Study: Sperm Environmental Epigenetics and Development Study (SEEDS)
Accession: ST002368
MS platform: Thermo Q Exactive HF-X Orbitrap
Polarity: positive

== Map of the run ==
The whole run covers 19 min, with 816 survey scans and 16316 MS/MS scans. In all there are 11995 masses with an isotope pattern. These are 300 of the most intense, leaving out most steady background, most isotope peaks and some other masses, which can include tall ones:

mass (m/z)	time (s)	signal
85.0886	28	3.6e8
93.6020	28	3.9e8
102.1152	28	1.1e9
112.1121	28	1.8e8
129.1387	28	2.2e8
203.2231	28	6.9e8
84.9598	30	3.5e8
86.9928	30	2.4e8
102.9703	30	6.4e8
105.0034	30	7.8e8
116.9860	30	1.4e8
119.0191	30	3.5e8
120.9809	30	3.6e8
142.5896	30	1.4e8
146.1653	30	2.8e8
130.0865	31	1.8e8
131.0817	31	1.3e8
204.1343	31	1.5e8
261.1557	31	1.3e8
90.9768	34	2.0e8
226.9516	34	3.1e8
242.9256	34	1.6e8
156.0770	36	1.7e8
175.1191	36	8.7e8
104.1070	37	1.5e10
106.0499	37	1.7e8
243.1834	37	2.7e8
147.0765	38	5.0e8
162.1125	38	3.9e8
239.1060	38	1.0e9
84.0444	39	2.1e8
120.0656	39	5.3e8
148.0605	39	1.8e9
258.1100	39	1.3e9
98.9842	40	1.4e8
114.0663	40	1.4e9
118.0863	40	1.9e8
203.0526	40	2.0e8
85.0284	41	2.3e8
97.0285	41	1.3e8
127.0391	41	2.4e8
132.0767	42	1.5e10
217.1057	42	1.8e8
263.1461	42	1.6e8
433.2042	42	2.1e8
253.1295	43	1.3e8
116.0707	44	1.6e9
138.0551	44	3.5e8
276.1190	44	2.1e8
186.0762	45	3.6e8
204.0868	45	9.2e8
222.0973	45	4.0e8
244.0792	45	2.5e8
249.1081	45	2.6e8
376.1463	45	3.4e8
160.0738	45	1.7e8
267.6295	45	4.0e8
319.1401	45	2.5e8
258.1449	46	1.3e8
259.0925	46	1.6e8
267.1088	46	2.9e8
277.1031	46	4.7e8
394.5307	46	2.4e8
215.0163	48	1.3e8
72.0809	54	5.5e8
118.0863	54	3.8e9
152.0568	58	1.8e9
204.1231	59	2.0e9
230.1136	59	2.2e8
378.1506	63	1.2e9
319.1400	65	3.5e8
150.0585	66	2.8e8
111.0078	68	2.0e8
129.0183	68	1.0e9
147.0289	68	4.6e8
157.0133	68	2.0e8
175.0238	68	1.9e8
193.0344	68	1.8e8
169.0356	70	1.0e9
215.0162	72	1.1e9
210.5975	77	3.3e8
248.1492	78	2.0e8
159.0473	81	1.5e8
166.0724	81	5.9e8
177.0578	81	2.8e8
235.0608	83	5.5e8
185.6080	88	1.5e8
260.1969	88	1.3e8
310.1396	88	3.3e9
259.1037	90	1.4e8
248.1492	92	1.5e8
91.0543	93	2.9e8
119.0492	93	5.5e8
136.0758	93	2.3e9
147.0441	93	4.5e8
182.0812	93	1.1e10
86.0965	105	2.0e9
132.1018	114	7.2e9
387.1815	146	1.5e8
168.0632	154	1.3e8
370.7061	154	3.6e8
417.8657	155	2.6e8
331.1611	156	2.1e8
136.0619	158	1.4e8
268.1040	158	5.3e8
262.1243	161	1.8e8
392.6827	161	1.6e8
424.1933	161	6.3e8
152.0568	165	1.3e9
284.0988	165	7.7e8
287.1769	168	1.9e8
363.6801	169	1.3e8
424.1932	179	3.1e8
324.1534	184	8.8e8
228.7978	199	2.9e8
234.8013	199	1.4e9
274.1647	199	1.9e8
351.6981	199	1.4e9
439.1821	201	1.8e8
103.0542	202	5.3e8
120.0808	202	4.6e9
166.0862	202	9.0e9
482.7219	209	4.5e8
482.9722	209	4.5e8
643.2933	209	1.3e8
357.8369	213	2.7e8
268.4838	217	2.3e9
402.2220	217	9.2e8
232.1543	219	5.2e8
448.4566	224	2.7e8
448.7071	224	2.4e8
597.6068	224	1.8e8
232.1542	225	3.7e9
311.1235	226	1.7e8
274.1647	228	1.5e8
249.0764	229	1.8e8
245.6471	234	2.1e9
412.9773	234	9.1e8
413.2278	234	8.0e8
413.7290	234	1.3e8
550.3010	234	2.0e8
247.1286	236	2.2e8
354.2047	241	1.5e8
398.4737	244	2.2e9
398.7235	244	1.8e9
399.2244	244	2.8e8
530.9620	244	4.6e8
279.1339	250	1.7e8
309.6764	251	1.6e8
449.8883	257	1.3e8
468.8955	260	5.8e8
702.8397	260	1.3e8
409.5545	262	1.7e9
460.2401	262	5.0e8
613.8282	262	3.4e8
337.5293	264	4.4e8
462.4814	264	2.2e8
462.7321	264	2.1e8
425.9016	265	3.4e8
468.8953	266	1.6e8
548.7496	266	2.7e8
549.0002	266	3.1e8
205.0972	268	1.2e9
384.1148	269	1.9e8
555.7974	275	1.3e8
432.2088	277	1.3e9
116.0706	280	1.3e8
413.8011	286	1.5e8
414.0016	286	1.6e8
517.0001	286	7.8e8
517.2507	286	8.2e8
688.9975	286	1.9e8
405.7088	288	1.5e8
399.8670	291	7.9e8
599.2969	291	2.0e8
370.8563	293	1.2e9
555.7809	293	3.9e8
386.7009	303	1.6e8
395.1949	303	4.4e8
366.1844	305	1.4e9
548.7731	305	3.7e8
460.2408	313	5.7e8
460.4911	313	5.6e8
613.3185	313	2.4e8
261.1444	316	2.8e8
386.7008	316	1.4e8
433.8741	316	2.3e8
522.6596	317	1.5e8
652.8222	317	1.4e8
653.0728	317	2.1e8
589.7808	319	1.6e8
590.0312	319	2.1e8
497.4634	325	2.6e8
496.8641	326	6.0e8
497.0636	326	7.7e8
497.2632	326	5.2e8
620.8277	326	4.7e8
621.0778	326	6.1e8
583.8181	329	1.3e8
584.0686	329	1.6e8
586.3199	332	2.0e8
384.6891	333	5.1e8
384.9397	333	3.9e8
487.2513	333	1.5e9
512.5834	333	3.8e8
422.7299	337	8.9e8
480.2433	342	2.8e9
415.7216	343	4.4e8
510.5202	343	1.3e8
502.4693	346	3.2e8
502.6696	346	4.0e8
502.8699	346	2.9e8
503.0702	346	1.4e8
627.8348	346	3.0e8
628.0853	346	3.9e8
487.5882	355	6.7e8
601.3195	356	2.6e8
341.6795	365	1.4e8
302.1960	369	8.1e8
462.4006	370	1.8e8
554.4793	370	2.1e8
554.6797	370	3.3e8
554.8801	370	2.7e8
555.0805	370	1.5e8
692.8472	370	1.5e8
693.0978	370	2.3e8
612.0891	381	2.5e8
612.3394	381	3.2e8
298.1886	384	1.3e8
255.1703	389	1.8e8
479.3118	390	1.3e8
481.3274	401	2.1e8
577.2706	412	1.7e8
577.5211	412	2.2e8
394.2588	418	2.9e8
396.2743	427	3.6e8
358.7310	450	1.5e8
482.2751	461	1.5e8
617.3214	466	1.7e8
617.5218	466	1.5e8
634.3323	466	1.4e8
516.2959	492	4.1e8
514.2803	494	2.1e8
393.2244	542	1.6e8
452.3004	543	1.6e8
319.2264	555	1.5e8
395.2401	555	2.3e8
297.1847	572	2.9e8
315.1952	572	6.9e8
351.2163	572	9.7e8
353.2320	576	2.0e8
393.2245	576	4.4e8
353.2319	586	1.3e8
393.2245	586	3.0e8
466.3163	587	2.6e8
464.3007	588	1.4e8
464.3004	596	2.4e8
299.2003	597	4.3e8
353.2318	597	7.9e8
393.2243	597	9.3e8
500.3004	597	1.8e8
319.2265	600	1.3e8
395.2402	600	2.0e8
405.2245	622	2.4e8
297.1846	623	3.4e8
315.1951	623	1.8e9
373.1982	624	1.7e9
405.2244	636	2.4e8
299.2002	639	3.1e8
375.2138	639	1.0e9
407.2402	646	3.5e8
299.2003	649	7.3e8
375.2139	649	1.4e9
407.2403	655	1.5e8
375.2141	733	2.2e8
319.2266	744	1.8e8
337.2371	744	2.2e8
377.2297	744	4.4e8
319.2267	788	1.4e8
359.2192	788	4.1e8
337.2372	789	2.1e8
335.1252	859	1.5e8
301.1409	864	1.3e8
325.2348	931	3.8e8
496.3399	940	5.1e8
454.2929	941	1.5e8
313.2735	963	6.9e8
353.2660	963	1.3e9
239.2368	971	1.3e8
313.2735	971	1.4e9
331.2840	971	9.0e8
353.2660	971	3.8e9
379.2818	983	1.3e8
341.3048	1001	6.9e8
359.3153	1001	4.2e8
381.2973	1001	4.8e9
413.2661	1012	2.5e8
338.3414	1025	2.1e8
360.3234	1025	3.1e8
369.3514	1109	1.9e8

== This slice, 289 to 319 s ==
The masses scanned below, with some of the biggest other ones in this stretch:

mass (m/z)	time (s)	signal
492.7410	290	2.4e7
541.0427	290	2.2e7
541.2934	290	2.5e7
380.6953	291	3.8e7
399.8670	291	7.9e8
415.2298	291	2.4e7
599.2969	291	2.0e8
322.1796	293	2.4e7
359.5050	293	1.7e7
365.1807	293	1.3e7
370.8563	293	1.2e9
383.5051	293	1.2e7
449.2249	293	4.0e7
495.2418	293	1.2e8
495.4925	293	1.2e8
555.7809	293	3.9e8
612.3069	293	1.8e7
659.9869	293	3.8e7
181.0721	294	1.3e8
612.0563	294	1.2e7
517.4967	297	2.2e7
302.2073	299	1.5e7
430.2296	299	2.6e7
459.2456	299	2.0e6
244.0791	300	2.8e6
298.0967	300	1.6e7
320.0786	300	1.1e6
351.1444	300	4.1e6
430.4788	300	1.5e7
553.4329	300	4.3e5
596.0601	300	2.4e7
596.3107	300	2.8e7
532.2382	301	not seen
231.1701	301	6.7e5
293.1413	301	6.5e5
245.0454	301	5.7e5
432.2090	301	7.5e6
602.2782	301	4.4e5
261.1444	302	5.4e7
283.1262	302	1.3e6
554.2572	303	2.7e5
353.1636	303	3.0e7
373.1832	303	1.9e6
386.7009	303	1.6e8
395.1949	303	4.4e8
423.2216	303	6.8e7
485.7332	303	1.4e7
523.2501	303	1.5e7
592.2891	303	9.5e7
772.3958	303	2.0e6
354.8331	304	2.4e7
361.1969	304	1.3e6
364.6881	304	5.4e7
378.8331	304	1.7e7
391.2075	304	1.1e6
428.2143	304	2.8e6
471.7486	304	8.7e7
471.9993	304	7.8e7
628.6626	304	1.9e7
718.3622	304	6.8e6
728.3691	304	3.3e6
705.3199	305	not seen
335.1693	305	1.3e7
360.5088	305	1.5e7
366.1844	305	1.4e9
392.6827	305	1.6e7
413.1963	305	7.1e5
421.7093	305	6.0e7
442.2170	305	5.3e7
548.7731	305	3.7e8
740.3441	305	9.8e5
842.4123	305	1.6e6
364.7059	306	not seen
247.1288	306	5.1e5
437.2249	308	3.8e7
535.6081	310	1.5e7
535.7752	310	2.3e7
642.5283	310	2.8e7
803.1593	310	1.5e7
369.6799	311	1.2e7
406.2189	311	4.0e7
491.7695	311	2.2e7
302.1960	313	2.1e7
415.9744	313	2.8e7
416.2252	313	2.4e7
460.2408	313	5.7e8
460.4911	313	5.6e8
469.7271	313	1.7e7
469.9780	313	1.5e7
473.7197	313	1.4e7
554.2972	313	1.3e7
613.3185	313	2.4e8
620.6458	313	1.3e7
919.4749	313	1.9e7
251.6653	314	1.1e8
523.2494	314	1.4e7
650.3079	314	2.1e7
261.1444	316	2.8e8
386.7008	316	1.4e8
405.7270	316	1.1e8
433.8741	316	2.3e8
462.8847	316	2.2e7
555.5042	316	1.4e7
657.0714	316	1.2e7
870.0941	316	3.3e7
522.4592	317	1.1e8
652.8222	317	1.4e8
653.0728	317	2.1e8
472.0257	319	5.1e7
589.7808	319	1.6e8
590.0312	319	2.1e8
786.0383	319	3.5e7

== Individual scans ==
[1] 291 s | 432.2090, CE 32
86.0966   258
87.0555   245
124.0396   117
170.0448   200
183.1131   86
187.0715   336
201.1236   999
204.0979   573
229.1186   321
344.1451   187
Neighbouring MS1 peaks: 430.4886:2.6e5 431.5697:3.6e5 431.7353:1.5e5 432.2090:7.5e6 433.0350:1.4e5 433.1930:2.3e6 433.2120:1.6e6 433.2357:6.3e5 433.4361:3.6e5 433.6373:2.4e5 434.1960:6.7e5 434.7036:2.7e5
C17H30N5O8+; most likely C17H29N5O8 as [M+H]+. No structure assigned.
Peaks: 86.0966: C5H12N+; 87.0555: C3H7N2O+; 124.0396: C6H6NO2+; 170.0448: C7H8NO4+; 183.1131: C9H15N2O2+; 187.0715: C7H11N2O4+; 201.1236: C9H17N2O3+; 204.0979: C7H14N3O4+; 229.1186: C10H17N2O4+; 344.1451: C14H22N3O7+ (C3H8N2O lost)

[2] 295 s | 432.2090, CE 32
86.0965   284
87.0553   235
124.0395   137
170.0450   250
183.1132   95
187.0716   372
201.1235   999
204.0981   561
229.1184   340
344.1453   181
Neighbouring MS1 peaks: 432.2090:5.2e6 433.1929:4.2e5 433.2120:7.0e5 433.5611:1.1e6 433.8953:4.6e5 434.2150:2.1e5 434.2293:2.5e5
C17H30N5O8+; most likely C17H29N5O8 as [M+H]+. No structure assigned.
Peaks: 86.0965: C5H12N+; 87.0553: C3H7N2O+; 124.0395: C6H6NO2+; 170.0450: C7H8NO4+; 183.1132: C9H15N2O2+; 187.0716: C7H11N2O4+; 201.1235: C9H17N2O3+; 204.0981: C7H14N3O4+; 229.1184: C10H17N2O4+; 344.1453: C14H22N3O7+ (C3H8N2O lost)

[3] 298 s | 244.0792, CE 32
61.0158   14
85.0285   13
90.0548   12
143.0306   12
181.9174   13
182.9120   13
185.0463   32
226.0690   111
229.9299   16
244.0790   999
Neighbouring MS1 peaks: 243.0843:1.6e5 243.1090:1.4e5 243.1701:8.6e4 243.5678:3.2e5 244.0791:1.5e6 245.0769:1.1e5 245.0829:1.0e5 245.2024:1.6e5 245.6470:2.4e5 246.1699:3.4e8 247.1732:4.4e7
C8H15NNaO6+; most likely C8H15NO6 as [M+Na]+. No structure assigned.
Peaks: 85.0285: C4H5O2+; 90.0548: C3H8NO2+; 226.0690: C8H13NNaO5+ (H2O lost); 244.0790: C8H15NNaO6+ precursor

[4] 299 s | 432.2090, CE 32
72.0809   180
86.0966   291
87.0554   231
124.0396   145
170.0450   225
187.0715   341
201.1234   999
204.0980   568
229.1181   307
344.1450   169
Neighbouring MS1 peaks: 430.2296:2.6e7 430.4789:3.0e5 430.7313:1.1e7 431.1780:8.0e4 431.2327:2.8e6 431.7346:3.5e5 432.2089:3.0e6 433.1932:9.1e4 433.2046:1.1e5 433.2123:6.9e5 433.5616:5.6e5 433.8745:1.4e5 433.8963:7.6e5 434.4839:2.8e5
C17H30N5O8+; most likely C17H29N5O8 as [M+H]+. No structure assigned. Class: Polypeptides.
Peaks: 72.0809: C4H10N+; 86.0966: C5H12N+; 87.0554: C3H7N2O+; 124.0396: C6H6NO2+; 170.0450: C7H8NO4+; 187.0715: C7H11N2O4+; 201.1234: C9H17N2O3+; 204.0980: C7H14N3O4+; 229.1181: C10H17N2O4+; 344.1450: C14H22N3O7+ (C3H8N2O lost)

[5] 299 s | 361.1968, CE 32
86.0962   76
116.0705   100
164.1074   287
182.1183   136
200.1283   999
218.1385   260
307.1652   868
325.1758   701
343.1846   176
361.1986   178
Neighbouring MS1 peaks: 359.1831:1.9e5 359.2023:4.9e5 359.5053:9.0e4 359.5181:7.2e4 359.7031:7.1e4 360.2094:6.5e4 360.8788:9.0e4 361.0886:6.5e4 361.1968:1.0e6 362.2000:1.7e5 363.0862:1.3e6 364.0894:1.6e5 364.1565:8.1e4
C16H29N2O7+; most likely C16H28N2O7 as [M+H]+. No structure assigned. Class: Carboxylic acids and derivatives.
Peaks: 86.0962: C5H12N+; 116.0705: C5H10NO2+; 164.1074: C10H14NO+; 182.1183: C10H16NO2+; 200.1283: C10H18NO3+; 218.1385: C10H20NO4+; 307.1652: C16H23N2O4+ (3 H2O lost); 325.1758: C16H25N2O5+ (2 H2O lost); 361.1986: C16H29N2O7+ precursor

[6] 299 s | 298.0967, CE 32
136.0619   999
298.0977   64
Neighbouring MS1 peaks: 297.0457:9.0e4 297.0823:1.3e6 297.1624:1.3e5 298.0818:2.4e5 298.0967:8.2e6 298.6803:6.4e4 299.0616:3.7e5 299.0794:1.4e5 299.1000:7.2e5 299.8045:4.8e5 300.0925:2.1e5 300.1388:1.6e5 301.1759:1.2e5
C11H15N5O3S, seen as [M+H]+. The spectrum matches 5'-methylthioadenosine, CSCC1OC(n2cnc3c(N)ncnc32)C(O)C1O (MSI level 2).
Peaks: 136.0619: C5H6N5+ protonated adenine; 298.0977: C11H16N5O3S+ precursor

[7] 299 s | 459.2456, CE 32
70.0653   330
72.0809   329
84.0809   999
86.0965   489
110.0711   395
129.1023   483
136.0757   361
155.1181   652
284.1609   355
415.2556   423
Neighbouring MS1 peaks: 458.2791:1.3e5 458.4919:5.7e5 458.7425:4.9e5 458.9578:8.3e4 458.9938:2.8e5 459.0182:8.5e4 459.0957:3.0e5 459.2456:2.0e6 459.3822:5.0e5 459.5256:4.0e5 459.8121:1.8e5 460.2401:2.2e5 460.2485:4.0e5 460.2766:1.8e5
Losses from the precursor: CO2 to 415.2556. Fragments with one fitting formula: 155.1181 C8H15N2O+, 136.0757 C8H10NO+, 129.1023 C6H13N2O+, 110.0711 C5H8N3+, 86.0965 C5H12N+, 84.0809 C5H10N+, 72.0809 C4H10N+, 70.0653 C4H8N+. Candidate ion formulas, none certain: C20H35N4O8+, score 0.32. The spectrum may be mixed.

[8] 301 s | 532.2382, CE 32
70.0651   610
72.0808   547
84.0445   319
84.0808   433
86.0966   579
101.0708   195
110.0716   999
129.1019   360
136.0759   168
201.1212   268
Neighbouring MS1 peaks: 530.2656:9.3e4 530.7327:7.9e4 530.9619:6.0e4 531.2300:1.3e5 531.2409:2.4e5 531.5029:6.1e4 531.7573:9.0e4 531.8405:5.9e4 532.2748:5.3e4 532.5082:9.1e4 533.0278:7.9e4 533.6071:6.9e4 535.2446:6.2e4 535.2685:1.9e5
C23H35N5NaO8+; most likely C23H35N5O8 as [M+Na]+. No structure assigned. Class: Polypeptides. This ion alone may not settle the call.
Peaks: 70.0651: C4H8N+; 72.0808: C4H10N+; 84.0445: C4H6NO+; 84.0808: C5H10N+; 86.0966: C5H12N+; 101.0708: C4H9N2O+; 110.0716: C5H8N3+; 129.1019: C6H13N2O+; 136.0759: C8H10NO+; 201.1212: C7H18N2NaO3+

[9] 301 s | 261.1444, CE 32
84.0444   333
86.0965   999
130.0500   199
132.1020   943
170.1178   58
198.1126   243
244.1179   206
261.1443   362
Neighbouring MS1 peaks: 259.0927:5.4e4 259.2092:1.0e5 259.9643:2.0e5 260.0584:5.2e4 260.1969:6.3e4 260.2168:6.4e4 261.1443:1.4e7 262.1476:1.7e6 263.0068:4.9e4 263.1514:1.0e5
[M+H]+ of gamma-Glutamylleucine (C11H20N2O5); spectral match. CC(C)CC(N=C(O)CCC(N)C(=O)O)C(=O)O Stereochemistry is not determined.
Peaks: 84.0444: C4H6NO+; 86.0965: C5H12N+; 130.0500: C5H8NO3+; 132.1020: C6H14NO2+; 170.1178: C9H16NO2+ (C2H5NO3 lost); 198.1126: C10H16NO3+ (CH5NO2 lost); 244.1179: C11H18NO5+ (NH3 lost); 261.1443: C11H21N2O5+ precursor

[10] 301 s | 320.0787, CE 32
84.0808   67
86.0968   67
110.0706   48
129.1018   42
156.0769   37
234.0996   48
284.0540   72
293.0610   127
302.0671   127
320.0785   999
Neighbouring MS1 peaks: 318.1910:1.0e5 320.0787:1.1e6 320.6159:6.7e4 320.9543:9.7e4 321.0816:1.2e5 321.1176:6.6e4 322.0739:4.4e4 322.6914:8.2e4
Elutes with scan 6, and the two masses fit one molecule, C11H15N5O3S, as [M+H]+ there and [M+Na]+ here. So this ion is probably C11H15N5NaO3S+.

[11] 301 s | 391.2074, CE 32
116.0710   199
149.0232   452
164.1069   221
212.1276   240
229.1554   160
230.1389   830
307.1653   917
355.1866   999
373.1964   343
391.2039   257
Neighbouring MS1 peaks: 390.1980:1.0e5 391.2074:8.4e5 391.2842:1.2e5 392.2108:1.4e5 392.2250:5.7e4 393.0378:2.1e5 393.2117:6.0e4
C17H31N2O8+; most likely C17H30N2O8 as [M+H]+. No structure assigned.
Peaks: 116.0710: C5H10NO2+; 149.0232: C8H5O3+; 164.1069: C10H14NO+; 212.1276: C11H18NO3+; 229.1554: C11H21N2O3+; 230.1389: C11H20NO4+; 307.1653: C16H23N2O4+; 355.1866: C17H27N2O6+ (2 H2O lost); 373.1964: C17H29N2O7+ (H2O lost); 391.2039: C17H31N2O8+ precursor
Ranked candidates for C17H30N2O8 [M+H]+: CC(C)CC(NCC(=O)C(O)C(O)C(O)CO)C(=O)N1CCCC1C(=O)O (in silico), p=15%; not listed, p=85%

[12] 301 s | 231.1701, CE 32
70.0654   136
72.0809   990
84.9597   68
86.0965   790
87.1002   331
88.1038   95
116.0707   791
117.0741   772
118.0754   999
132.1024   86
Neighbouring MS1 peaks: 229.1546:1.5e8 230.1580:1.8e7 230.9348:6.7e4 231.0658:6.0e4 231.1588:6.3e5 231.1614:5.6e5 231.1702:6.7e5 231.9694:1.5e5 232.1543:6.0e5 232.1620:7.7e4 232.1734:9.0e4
Fragments with one fitting formula: 132.1024 C6H14NO2+, 116.0707 C5H10NO2+, 86.0965 C5H12N+, 72.0809 C4H10N+, 70.0654 C4H8N+. The spectrum may be mixed.

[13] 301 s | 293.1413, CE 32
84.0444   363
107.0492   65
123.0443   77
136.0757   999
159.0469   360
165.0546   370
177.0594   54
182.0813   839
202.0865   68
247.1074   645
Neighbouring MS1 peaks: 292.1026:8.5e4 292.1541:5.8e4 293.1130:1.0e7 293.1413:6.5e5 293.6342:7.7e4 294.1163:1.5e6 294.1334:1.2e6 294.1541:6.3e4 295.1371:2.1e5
Fragments with one fitting formula: 136.0757 C8H10NO+, 107.0492 C7H7O+, 84.0444 C4H6NO+. The spectrum may be mixed.

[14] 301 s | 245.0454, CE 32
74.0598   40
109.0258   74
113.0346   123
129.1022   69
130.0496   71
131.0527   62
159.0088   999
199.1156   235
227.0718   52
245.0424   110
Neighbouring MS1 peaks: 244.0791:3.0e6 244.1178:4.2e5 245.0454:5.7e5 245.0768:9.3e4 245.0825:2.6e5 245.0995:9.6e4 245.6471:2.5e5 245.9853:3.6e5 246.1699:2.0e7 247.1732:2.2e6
Fragments with one fitting formula: 113.0346 C4H5N2O2+. The spectrum may be mixed.

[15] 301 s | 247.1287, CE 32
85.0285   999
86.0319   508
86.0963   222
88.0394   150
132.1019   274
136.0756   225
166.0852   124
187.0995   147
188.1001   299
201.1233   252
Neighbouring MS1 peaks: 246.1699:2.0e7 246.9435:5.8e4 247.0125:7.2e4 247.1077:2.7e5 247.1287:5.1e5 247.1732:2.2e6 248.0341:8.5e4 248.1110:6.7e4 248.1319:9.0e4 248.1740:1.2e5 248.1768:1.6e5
Tentative composition C10H19N2O5+. The spectrum may be mixed.
Peaks: 85.0285: C4H5O2+; 86.0963: C5H12N+; 88.0394: C3H6NO2+; 132.1019: C6H14NO2+; 136.0756: C8H10NO+; 201.1233: C9H17N2O3+ (CH2O2 lost)

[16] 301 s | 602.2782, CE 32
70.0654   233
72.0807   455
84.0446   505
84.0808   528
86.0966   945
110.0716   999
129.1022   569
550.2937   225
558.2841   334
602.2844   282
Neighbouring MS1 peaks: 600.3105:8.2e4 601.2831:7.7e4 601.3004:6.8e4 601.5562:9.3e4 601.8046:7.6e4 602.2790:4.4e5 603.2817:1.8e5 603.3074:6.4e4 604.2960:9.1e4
Fragments with one fitting formula: 129.1022 C6H13N2O+, 110.0716 C5H8N3+, 86.0966 C5H12N+, 84.0808 C5H10N+, 84.0446 C4H6NO+, 72.0807 C4H10N+, 70.0654 C4H8N+.

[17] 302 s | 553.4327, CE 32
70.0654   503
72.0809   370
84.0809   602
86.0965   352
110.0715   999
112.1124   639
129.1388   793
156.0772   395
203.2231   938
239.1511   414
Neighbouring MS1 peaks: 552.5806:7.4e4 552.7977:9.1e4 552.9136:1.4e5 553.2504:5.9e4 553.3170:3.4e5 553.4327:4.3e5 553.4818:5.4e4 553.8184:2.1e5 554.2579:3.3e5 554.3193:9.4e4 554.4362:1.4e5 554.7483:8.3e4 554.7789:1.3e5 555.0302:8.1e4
Fragments with one fitting formula: 156.0772 C6H10N3O2+, 129.1388 C7H17N2+, 112.1124 C7H14N+, 110.0715 C5H8N3+, 86.0965 C5H12N+, 84.0809 C5H10N+, 72.0809 C4H10N+, 70.0654 C4H8N+. Candidate ion formulas, none certain: C30H57N4O5+, score 0.14. The spectrum may be mixed.

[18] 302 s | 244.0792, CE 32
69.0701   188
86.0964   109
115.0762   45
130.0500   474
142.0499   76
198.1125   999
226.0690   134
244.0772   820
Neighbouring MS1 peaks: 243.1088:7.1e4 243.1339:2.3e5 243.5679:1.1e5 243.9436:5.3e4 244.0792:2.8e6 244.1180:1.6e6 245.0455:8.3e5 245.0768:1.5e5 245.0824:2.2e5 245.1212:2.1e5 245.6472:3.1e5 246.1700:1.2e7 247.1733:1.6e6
Losses from the precursor: H2O to 226.0690. Fragments with one fitting formula: 130.0500 C5H8NO3+, 86.0964 C5H12N+.

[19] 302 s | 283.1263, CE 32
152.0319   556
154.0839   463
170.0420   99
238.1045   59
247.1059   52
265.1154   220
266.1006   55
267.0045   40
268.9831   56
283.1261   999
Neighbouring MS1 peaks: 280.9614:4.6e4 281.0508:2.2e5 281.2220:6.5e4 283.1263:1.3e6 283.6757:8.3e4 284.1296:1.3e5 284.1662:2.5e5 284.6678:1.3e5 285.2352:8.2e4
Elutes with scan 9, and together they fit one molecule, C11H20N2O5, as [M+H]+ there and [M+Na]+ here. Tentatively gamma-Glutamylleucine, CC(C)CC(NC(=O)CCC(N)C(=O)O)C(=O)O or a related isomer (C11H20N2O5, [M+Na]+).
Peaks: 152.0319: C5H7NNaO3+; 154.0839: C6H13NNaO2+; 170.0420: C5H9NNaO4+; 238.1045: C10H17NNaO4+ (CH3NO lost); 265.1154: C11H18N2NaO4+ (H2O lost); 266.1006: C11H17NNaO5+ (NH3 lost); 283.1261: C11H20N2NaO5+ precursor
Ranked candidates for C11H20N2O5 [M+Na]+: gamma-Glutamylleucine, CC(C)CC(NC(=O)CCC(N)C(=O)O)C(=O)O, p=15%; gamma-Glu-Ile, CCC(C)C(NC(=O)CCC(N)C(=O)O)C(=O)O, p=5%; not listed, p=80%

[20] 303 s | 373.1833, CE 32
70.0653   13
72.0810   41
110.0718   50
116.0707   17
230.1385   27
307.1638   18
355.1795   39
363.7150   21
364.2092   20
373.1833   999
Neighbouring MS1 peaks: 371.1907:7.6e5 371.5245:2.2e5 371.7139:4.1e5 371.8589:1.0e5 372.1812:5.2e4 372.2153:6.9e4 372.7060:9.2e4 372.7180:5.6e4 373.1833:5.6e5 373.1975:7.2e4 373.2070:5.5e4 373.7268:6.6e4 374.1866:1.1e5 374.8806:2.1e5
Fragments with one fitting formula: 116.0707 C5H10NO2+, 110.0718 C5H8N3+, 72.0810 C4H10N+, 70.0653 C4H8N+.

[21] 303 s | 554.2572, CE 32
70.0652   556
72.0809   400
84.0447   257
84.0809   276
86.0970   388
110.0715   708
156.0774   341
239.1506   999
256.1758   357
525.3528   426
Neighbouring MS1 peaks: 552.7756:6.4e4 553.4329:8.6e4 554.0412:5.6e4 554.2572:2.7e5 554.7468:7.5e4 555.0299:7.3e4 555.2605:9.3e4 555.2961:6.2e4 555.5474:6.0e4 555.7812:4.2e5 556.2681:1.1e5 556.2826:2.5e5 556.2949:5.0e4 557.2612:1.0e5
Fragments with one fitting formula: 110.0715 C5H8N3+, 86.0970 C5H12N+, 84.0809 C5H10N+, 84.0447 C4H6NO+, 72.0809 C4H10N+, 70.0652 C4H8N+.

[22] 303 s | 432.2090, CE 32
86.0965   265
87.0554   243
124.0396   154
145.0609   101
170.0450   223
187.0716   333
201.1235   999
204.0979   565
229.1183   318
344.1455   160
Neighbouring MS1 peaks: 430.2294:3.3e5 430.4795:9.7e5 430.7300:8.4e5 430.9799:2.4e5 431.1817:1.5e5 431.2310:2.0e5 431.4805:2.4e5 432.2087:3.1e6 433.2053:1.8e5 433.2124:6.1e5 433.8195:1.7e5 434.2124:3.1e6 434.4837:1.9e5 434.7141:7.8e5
C17H30N5O8+; most likely C17H29N5O8 as [M+H]+. No structure assigned.
Peaks: 86.0965: C5H12N+; 87.0554: C3H7N2O+; 124.0396: C6H6NO2+; 145.0609: C5H9N2O3+; 170.0450: C7H8NO4+; 187.0716: C7H11N2O4+; 201.1235: C9H17N2O3+; 204.0979: C7H14N3O4+; 229.1183: C10H17N2O4+; 344.1455: C14H22N3O7+ (C3H8N2O lost)

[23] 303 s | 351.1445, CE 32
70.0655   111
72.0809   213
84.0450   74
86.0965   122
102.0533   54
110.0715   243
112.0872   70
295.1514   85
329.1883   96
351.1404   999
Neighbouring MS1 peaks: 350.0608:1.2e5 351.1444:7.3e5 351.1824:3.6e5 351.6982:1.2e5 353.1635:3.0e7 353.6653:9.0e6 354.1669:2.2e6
Fragments with one fitting formula: 112.0872 C5H10N3+, 110.0715 C5H8N3+, 86.0965 C5H12N+, 84.0450 C4H6NO+, 72.0809 C4H10N+, 70.0655 C4H8N+.

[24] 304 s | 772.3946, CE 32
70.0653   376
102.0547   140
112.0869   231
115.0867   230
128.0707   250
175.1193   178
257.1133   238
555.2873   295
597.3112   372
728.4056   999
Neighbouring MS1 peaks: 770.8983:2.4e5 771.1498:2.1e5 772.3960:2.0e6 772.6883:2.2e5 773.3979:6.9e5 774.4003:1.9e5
Losses from the precursor: CO2 to 728.4056. Fragments with one fitting formula: 128.0707 C6H10NO2+, 115.0867 C5H11N2O+, 112.0869 C5H10N3+, 102.0547 C4H8NO2+, 70.0653 C4H8N+.

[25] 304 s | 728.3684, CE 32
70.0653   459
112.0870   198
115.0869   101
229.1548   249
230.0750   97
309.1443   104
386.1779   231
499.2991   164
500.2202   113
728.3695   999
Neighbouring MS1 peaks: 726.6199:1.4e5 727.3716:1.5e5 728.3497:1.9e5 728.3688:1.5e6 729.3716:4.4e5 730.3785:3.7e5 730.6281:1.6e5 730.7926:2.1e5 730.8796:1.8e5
Fragments with one fitting formula: 115.0869 C5H11N2O+, 112.0870 C5H10N3+, 70.0653 C4H8N+. Candidate ion formulas, none certain: C37H54N5O8S+, score 0.19.

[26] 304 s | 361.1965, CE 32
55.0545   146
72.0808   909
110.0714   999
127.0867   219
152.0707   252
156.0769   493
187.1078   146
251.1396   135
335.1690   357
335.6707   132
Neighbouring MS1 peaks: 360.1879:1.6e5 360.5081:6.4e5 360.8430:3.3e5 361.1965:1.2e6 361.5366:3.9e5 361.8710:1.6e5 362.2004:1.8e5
C16H29N2O7+; most likely C16H28N2O7 as [M+H]+. No structure assigned. Class: Carboxylic acids and derivatives. A better scan would help confirm this. The spectrum may be mixed.
Peaks: 55.0545: C4H7+; 72.0808: C4H10N+; 127.0867: C6H11N2O+; 152.0707: C8H10NO2+; 187.1078: C8H15N2O3+; 251.1396: C13H19N2O3+

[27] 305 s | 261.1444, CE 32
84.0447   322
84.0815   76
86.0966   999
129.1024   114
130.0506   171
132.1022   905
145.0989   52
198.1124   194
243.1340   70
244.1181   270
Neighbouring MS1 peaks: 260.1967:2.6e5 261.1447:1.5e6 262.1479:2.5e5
[M+H]+ of gamma-Glutamylleucine (C11H20N2O5); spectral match. CC(C)CC(N=C(O)CCC(N)C(=O)O)C(=O)O Stereochemistry is not determined.
Peaks: 84.0447: C4H6NO+; 86.0966: C5H12N+; 130.0506: C5H8NO3+; 132.1022: C6H14NO2+; 198.1124: C10H16NO3+ (CH5NO2 lost); 243.1340: C11H19N2O4+ (H2O lost); 244.1181: C11H18NO5+ (NH3 lost)

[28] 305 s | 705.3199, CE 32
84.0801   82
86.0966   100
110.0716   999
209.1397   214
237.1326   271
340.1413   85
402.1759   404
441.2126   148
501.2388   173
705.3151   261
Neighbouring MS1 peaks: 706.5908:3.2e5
Ion C38H44F3N6O2S+; neutral C38H43F3N6O2S, RDBE 19; structure open.
Peaks: 84.0801: C5H10N+; 86.0966: C5H12N+; 209.1397: C10H17N4O+; 705.3151: C38H44F3N6O2S+ precursor

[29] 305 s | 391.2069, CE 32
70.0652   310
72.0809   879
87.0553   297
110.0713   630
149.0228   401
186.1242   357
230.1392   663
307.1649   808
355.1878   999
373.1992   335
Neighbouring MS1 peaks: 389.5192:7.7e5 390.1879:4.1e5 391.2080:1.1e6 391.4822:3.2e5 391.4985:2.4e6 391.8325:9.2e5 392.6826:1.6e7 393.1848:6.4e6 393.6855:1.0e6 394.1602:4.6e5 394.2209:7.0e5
C17H31N2O8+; most likely C17H30N2O8 as [M+H]+. No structure assigned. Class: Carboxylic acids and derivatives. A better scan would help confirm this. The spectrum may be mixed.
Peaks: 70.0652: C4H8N+; 72.0809: C4H10N+; 87.0553: C3H7N2O+; 149.0228: C8H5O3+; 230.1392: C11H20NO4+; 307.1649: C16H23N2O4+; 355.1878: C17H27N2O6+ (2 H2O lost)
Ranked candidates for C17H30N2O8 [M+H]+: CC(C)CC(NCC(=O)C(O)C(O)C(O)CO)C(=O)N1CCCC1C(=O)O (in silico), p=13%; not listed, p=87%

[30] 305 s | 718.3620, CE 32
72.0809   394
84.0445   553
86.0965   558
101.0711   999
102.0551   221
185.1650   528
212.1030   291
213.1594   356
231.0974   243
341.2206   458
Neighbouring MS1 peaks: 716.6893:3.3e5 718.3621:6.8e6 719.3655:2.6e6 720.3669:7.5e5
C30H52N7O13+; most likely C30H51N7O13 as [M+H]+. No structure assigned.
Peaks: 72.0809: C4H10N+; 84.0445: C4H6NO+; 86.0965: C5H12N+; 101.0711: C4H9N2O+; 102.0551: C4H8NO2+; 185.1650: C10H21N2O+; 212.1030: C9H14N3O3+; 213.1594: C11H21N2O2+; 231.0974: C9H15N2O5+

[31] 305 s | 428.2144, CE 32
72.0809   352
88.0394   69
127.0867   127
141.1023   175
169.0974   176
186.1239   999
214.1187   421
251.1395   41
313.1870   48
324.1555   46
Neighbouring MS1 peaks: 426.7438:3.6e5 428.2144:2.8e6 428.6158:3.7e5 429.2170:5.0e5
Candidate ion formulas, none certain: C18H30N5O7+, score 0.70. The first would be C18H29N5O7 as [M+H]+. Under C18H30N5O7+: assigned ions: 324.1555 C15H22N3O5+, 313.1870 C14H25N4O4+, 251.1395 C13H19N2O3+, 214.1187 C9H16N3O3+, 186.1239 C8H16N3O2+, 169.0974 C8H13N2O2+, 141.1023 C7H13N2O+, 127.0867 C6H11N2O+, 88.0394 C3H6NO2+, 72.0809 C4H10N+.

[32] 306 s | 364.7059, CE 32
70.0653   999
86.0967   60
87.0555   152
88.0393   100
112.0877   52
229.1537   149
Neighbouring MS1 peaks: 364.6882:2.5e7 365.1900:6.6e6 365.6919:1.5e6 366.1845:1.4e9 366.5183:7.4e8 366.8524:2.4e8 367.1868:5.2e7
Fragments with one fitting formula: 88.0393 C3H6NO2+, 87.0555 C3H7N2O+, 86.0967 C5H12N+, 70.0653 C4H8N+.

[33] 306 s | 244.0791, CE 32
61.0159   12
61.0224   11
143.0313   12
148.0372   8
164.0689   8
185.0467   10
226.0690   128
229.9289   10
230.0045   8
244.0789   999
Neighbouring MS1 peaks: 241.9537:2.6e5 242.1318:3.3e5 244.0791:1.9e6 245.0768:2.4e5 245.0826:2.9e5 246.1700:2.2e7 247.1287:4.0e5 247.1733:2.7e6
[M+Na]+ of C8H15NO6; best candidate, uncertain: N-Acetyl-D-Mannosamine, CC(=O)NC(C=O)C(O)C(O)C(O)CO. Class: Organooxygen compounds.
Peaks: 143.0313: C4H8NaO4+; 164.0689: C7H11NNaO2+ (CH4O4 lost); 226.0690: C8H13NNaO5+ (H2O lost); 244.0789: C8H15NNaO6+ precursor
Ranked candidates for C8H15NO6 [M+Na]+: N-Acetyl-D-Mannosamine, CC(=O)NC(C=O)C(O)C(O)C(O)CO, p=66%; N-acetylglucosamine, CC(=O)NC1C(O)OC(CO)C(O)C1O, p=7%; not listed, p=27%

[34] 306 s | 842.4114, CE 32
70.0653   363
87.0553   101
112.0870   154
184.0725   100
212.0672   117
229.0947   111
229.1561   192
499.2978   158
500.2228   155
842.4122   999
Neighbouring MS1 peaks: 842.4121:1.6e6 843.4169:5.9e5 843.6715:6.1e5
Fragments with one fitting formula: 112.0870 C5H10N3+, 87.0553 C3H7N2O+, 70.0653 C4H8N+.

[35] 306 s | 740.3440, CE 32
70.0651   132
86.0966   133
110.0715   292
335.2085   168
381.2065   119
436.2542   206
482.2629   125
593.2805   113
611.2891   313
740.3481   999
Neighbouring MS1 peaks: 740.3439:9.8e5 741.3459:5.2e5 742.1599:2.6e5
Comes out with scan 30, and the two masses fit one molecule, C30H51N7O13, as [M+H]+ there and [M+Na]+ here. So this ion is probably C30H51N7NaO13+.
Peaks: 70.0651: C4H8N+; 86.0966: C5H12N+; 110.0715: C5H8N3+; 740.3481: C30H51N7NaO13+ precursor

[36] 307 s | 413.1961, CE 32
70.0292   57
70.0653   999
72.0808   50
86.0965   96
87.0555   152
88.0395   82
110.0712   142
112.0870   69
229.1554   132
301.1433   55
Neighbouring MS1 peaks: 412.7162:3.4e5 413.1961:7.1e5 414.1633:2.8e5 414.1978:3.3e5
Fragments with one fitting formula: 112.0870 C5H10N3+, 110.0712 C5H8N3+, 88.0395 C3H6NO2+, 87.0555 C3H7N2O+, 86.0965 C5H12N+, 72.0808 C4H10N+, 70.0653 C4H8N+, 70.0292 C3H4NO+.

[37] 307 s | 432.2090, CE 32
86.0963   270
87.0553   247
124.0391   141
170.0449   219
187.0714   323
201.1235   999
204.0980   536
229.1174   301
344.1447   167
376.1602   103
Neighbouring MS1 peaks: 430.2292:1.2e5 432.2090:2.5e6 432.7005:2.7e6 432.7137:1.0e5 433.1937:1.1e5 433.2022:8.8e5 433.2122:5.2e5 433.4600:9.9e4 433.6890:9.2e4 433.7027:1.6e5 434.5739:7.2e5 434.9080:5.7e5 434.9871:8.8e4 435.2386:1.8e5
C17H30N5O8+; most likely C17H29N5O8 as [M+H]+. No structure assigned.
Peaks: 86.0963: C5H12N+; 87.0553: C3H7N2O+; 124.0391: C6H6NO2+; 170.0449: C7H8NO4+; 187.0714: C7H11N2O4+; 201.1235: C9H17N2O3+; 204.0980: C7H14N3O4+; 229.1174: C8H15N5O3+•; 344.1447: C14H22N3O7+ (C3H8N2O lost); 376.1602: C14H24N4O8+•

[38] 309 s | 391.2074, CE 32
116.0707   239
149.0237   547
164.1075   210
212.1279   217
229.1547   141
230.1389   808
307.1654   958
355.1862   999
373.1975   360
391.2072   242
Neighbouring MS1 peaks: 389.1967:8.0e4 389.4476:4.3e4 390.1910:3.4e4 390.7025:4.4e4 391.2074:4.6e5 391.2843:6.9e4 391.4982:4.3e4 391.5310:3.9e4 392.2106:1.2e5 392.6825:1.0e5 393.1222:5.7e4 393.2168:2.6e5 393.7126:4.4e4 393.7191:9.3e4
C17H31N2O8+; most likely C17H30N2O8 as [M+H]+. No structure assigned.
Peaks: 116.0707: C5H10NO2+; 149.0237: C8H5O3+; 164.1075: C10H14NO+; 212.1279: C11H18NO3+; 229.1547: C11H21N2O3+; 230.1389: C11H20NO4+; 307.1654: C16H23N2O4+; 355.1862: C17H27N2O6+ (2 H2O lost); 373.1975: C17H29N2O7+ (H2O lost); 391.2072: C17H31N2O8+ precursor
Ranked candidates for C17H30N2O8 [M+H]+: CC(C)CC(NCC(=O)C(O)C(O)C(O)CO)C(=O)N1CCCC1C(=O)O (in silico), p=15%; not listed, p=85%

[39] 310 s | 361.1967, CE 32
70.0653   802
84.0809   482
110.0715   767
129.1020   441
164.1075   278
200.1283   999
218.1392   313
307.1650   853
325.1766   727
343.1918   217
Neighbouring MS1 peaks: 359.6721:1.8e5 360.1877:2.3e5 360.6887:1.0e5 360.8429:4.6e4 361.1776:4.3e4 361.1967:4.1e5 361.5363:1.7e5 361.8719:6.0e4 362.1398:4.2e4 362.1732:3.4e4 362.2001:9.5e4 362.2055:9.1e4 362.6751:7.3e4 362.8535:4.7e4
Tentative composition C16H29N2O7+. The spectrum may be mixed.
Peaks: 70.0653: C4H8N+; 84.0809: C5H10N+; 129.1020: C6H13N2O+; 164.1075: C10H14NO+; 200.1283: C10H18NO3+; 218.1392: C10H20NO4+; 307.1650: C16H23N2O4+ (3 H2O lost); 325.1766: C16H25N2O5+ (2 H2O lost)

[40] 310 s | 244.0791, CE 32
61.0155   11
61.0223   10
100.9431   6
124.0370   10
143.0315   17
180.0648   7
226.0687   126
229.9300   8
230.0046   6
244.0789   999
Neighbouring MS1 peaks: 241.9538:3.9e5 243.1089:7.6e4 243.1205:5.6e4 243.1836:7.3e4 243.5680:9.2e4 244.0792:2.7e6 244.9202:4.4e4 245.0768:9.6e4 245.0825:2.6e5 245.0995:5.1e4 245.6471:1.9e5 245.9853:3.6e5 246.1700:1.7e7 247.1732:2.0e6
[M+Na]+ of C8H15NO6; best candidate, uncertain: N-Acetyl-D-Mannosamine, CC(=O)NC(C=O)C(O)C(O)C(O)CO.
Peaks: 124.0370: C4H7NNaO2+; 143.0315: C4H8NaO4+; 226.0687: C8H13NNaO5+ (H2O lost); 244.0789: C8H15NNaO6+ precursor
Ranked candidates for C8H15NO6 [M+Na]+: N-Acetyl-D-Mannosamine, CC(=O)NC(C=O)C(O)C(O)C(O)CO, p=68%; N-acetylglucosamine, CC(=O)NC1C(O)OC(CO)C(O)C1O, p=7%; not listed, p=25%

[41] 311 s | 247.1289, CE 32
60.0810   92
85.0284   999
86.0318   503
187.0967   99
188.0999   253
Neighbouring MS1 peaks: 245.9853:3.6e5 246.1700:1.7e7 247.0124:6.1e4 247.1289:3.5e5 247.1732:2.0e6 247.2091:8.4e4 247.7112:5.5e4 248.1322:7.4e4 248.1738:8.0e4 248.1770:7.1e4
Tentative composition C10H19N2O5+. The spectrum may be mixed.
Peaks: 60.0810: C3H10N+; 85.0284: C4H5O2+; 187.0967: C9H15O4+ (CH4N2O lost)

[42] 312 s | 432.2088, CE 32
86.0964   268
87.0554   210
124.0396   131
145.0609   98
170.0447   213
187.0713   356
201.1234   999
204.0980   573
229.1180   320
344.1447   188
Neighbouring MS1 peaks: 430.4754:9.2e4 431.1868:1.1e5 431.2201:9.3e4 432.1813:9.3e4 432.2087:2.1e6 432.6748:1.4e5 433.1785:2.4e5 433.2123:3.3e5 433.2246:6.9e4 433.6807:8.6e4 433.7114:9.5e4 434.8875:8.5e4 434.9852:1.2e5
C17H30N5O8+; most likely C17H29N5O8 as [M+H]+. No structure assigned. Class: Polypeptides.
Peaks: 86.0964: C5H12N+; 87.0554: C3H7N2O+; 124.0396: C6H6NO2+; 145.0609: C5H9N2O3+; 170.0447: C7H8NO4+; 187.0713: C7H11N2O4+; 201.1234: C9H17N2O3+; 204.0980: C7H14N3O4+; 229.1180: C10H17N2O4+; 344.1447: C14H22N3O7+ (C3H8N2O lost)

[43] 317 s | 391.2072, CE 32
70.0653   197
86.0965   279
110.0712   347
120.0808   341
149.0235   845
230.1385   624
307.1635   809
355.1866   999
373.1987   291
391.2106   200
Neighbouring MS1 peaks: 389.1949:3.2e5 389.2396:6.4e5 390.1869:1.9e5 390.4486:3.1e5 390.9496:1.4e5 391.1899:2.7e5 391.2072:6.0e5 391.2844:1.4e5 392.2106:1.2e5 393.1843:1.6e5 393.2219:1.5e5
C17H31N2O8+; most likely C17H30N2O8 as [M+H]+. No structure assigned. A better scan would help confirm this.
Peaks: 70.0653: C4H8N+; 86.0965: C5H12N+; 120.0808: C8H10N+; 149.0235: C8H5O3+; 230.1385: C11H20NO4+; 355.1866: C17H27N2O6+ (2 H2O lost); 391.2106: C17H31N2O8+ precursor
Ranked candidates for C17H30N2O8 [M+H]+: CC(C)CC(NCC(=O)C(O)C(O)C(O)CO)C(=O)N1CCCC1C(=O)O (in silico), p=13%; not listed, p=87%

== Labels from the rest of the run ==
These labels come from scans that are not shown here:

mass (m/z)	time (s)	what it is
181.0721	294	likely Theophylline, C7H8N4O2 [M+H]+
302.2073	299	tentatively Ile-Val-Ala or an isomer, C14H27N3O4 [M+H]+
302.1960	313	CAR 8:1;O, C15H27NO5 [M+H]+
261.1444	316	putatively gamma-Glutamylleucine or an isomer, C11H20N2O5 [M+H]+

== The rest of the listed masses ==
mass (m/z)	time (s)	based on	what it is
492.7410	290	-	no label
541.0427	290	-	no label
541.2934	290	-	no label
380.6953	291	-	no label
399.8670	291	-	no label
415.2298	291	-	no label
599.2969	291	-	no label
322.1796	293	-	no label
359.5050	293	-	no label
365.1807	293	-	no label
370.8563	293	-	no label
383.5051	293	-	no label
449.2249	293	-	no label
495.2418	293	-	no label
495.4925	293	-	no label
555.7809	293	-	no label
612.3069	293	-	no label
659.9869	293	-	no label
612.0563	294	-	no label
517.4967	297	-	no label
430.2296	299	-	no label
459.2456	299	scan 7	no label
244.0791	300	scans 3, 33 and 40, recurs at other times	tentatively N-Acetyl-D-Mannosamine, C8H15NO6 [M+Na]+ (perhaps background, or a peak's tail)
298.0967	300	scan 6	putatively 5'-methylthioadenosine, C11H15N5O3S [M+H]+
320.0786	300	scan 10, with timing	probably [M+Na]+ of the molecule that gives 298.0967 (putatively 5'-methylthioadenosine)
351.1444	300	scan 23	no label
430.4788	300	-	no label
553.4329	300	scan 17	no label
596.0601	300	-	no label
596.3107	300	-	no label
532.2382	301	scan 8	probably C23H35N5O8 [M+Na]+ (not in the survey scan, so doubtful)
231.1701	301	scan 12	no label
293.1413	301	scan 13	no label
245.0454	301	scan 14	no label
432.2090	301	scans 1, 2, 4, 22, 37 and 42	probably C17H29N5O8 [M+H]+
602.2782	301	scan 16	no label
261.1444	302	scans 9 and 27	putatively gamma-Glutamylleucine or an isomer, C11H20N2O5 [M+H]+
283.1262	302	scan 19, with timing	probably [M+Na]+ of the molecule that gives 261.1444 (putatively gamma-Glutamylleucine or an isomer)
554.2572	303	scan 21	no label
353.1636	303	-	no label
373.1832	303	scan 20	no label
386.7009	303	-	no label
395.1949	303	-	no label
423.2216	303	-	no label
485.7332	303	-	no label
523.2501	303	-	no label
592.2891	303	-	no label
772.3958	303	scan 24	no label
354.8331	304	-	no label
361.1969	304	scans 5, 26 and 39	probably C16H28N2O7 [M+H]+
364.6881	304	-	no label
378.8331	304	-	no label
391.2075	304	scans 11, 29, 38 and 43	probably C17H30N2O8 [M+H]+
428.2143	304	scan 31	no label
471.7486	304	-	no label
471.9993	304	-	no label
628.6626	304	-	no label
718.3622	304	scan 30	probably C30H51N7O13 [M+H]+
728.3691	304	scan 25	no label
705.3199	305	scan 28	C38H44F3N6O2S+ (not in the survey scan, so doubtful)
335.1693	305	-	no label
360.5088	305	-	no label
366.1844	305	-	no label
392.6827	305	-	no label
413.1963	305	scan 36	no label
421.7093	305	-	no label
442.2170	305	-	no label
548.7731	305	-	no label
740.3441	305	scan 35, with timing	probably [M+Na]+ of the molecule that gives 718.3622 (C30H51N7O13)
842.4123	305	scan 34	no label
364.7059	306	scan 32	no label
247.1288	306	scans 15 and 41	tentatively C10H19N2O5+ (the spectrum may be mixed)
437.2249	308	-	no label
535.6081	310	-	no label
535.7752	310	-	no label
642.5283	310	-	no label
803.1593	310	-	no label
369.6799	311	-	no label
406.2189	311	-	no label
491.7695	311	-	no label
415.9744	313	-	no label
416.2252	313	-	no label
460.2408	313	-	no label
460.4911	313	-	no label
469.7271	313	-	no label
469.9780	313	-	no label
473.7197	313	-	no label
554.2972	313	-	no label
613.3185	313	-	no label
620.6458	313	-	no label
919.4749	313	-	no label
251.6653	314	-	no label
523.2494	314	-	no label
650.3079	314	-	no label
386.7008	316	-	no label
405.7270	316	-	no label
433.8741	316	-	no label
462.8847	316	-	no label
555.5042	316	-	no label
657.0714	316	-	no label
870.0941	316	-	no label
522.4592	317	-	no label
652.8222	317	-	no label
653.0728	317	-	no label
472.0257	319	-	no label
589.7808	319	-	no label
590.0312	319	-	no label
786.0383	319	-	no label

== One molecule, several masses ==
- At 300 s, 2 masses probably come from one molecule, putatively 5'-methylthioadenosine (C11H15N5O3S): 298.0967 [M+H]+ and 320.0786 [M+Na]+.
- At 302 s, 2 masses probably come from one molecule, putatively gamma-Glutamylleucine or an isomer (C11H20N2O5): 261.1444 [M+H]+ and 283.1262 [M+Na]+.
- At 304 s, 2 masses probably come from one molecule, C30H51N7O13: 718.3622 [M+H]+ and 740.3441 [M+Na]+.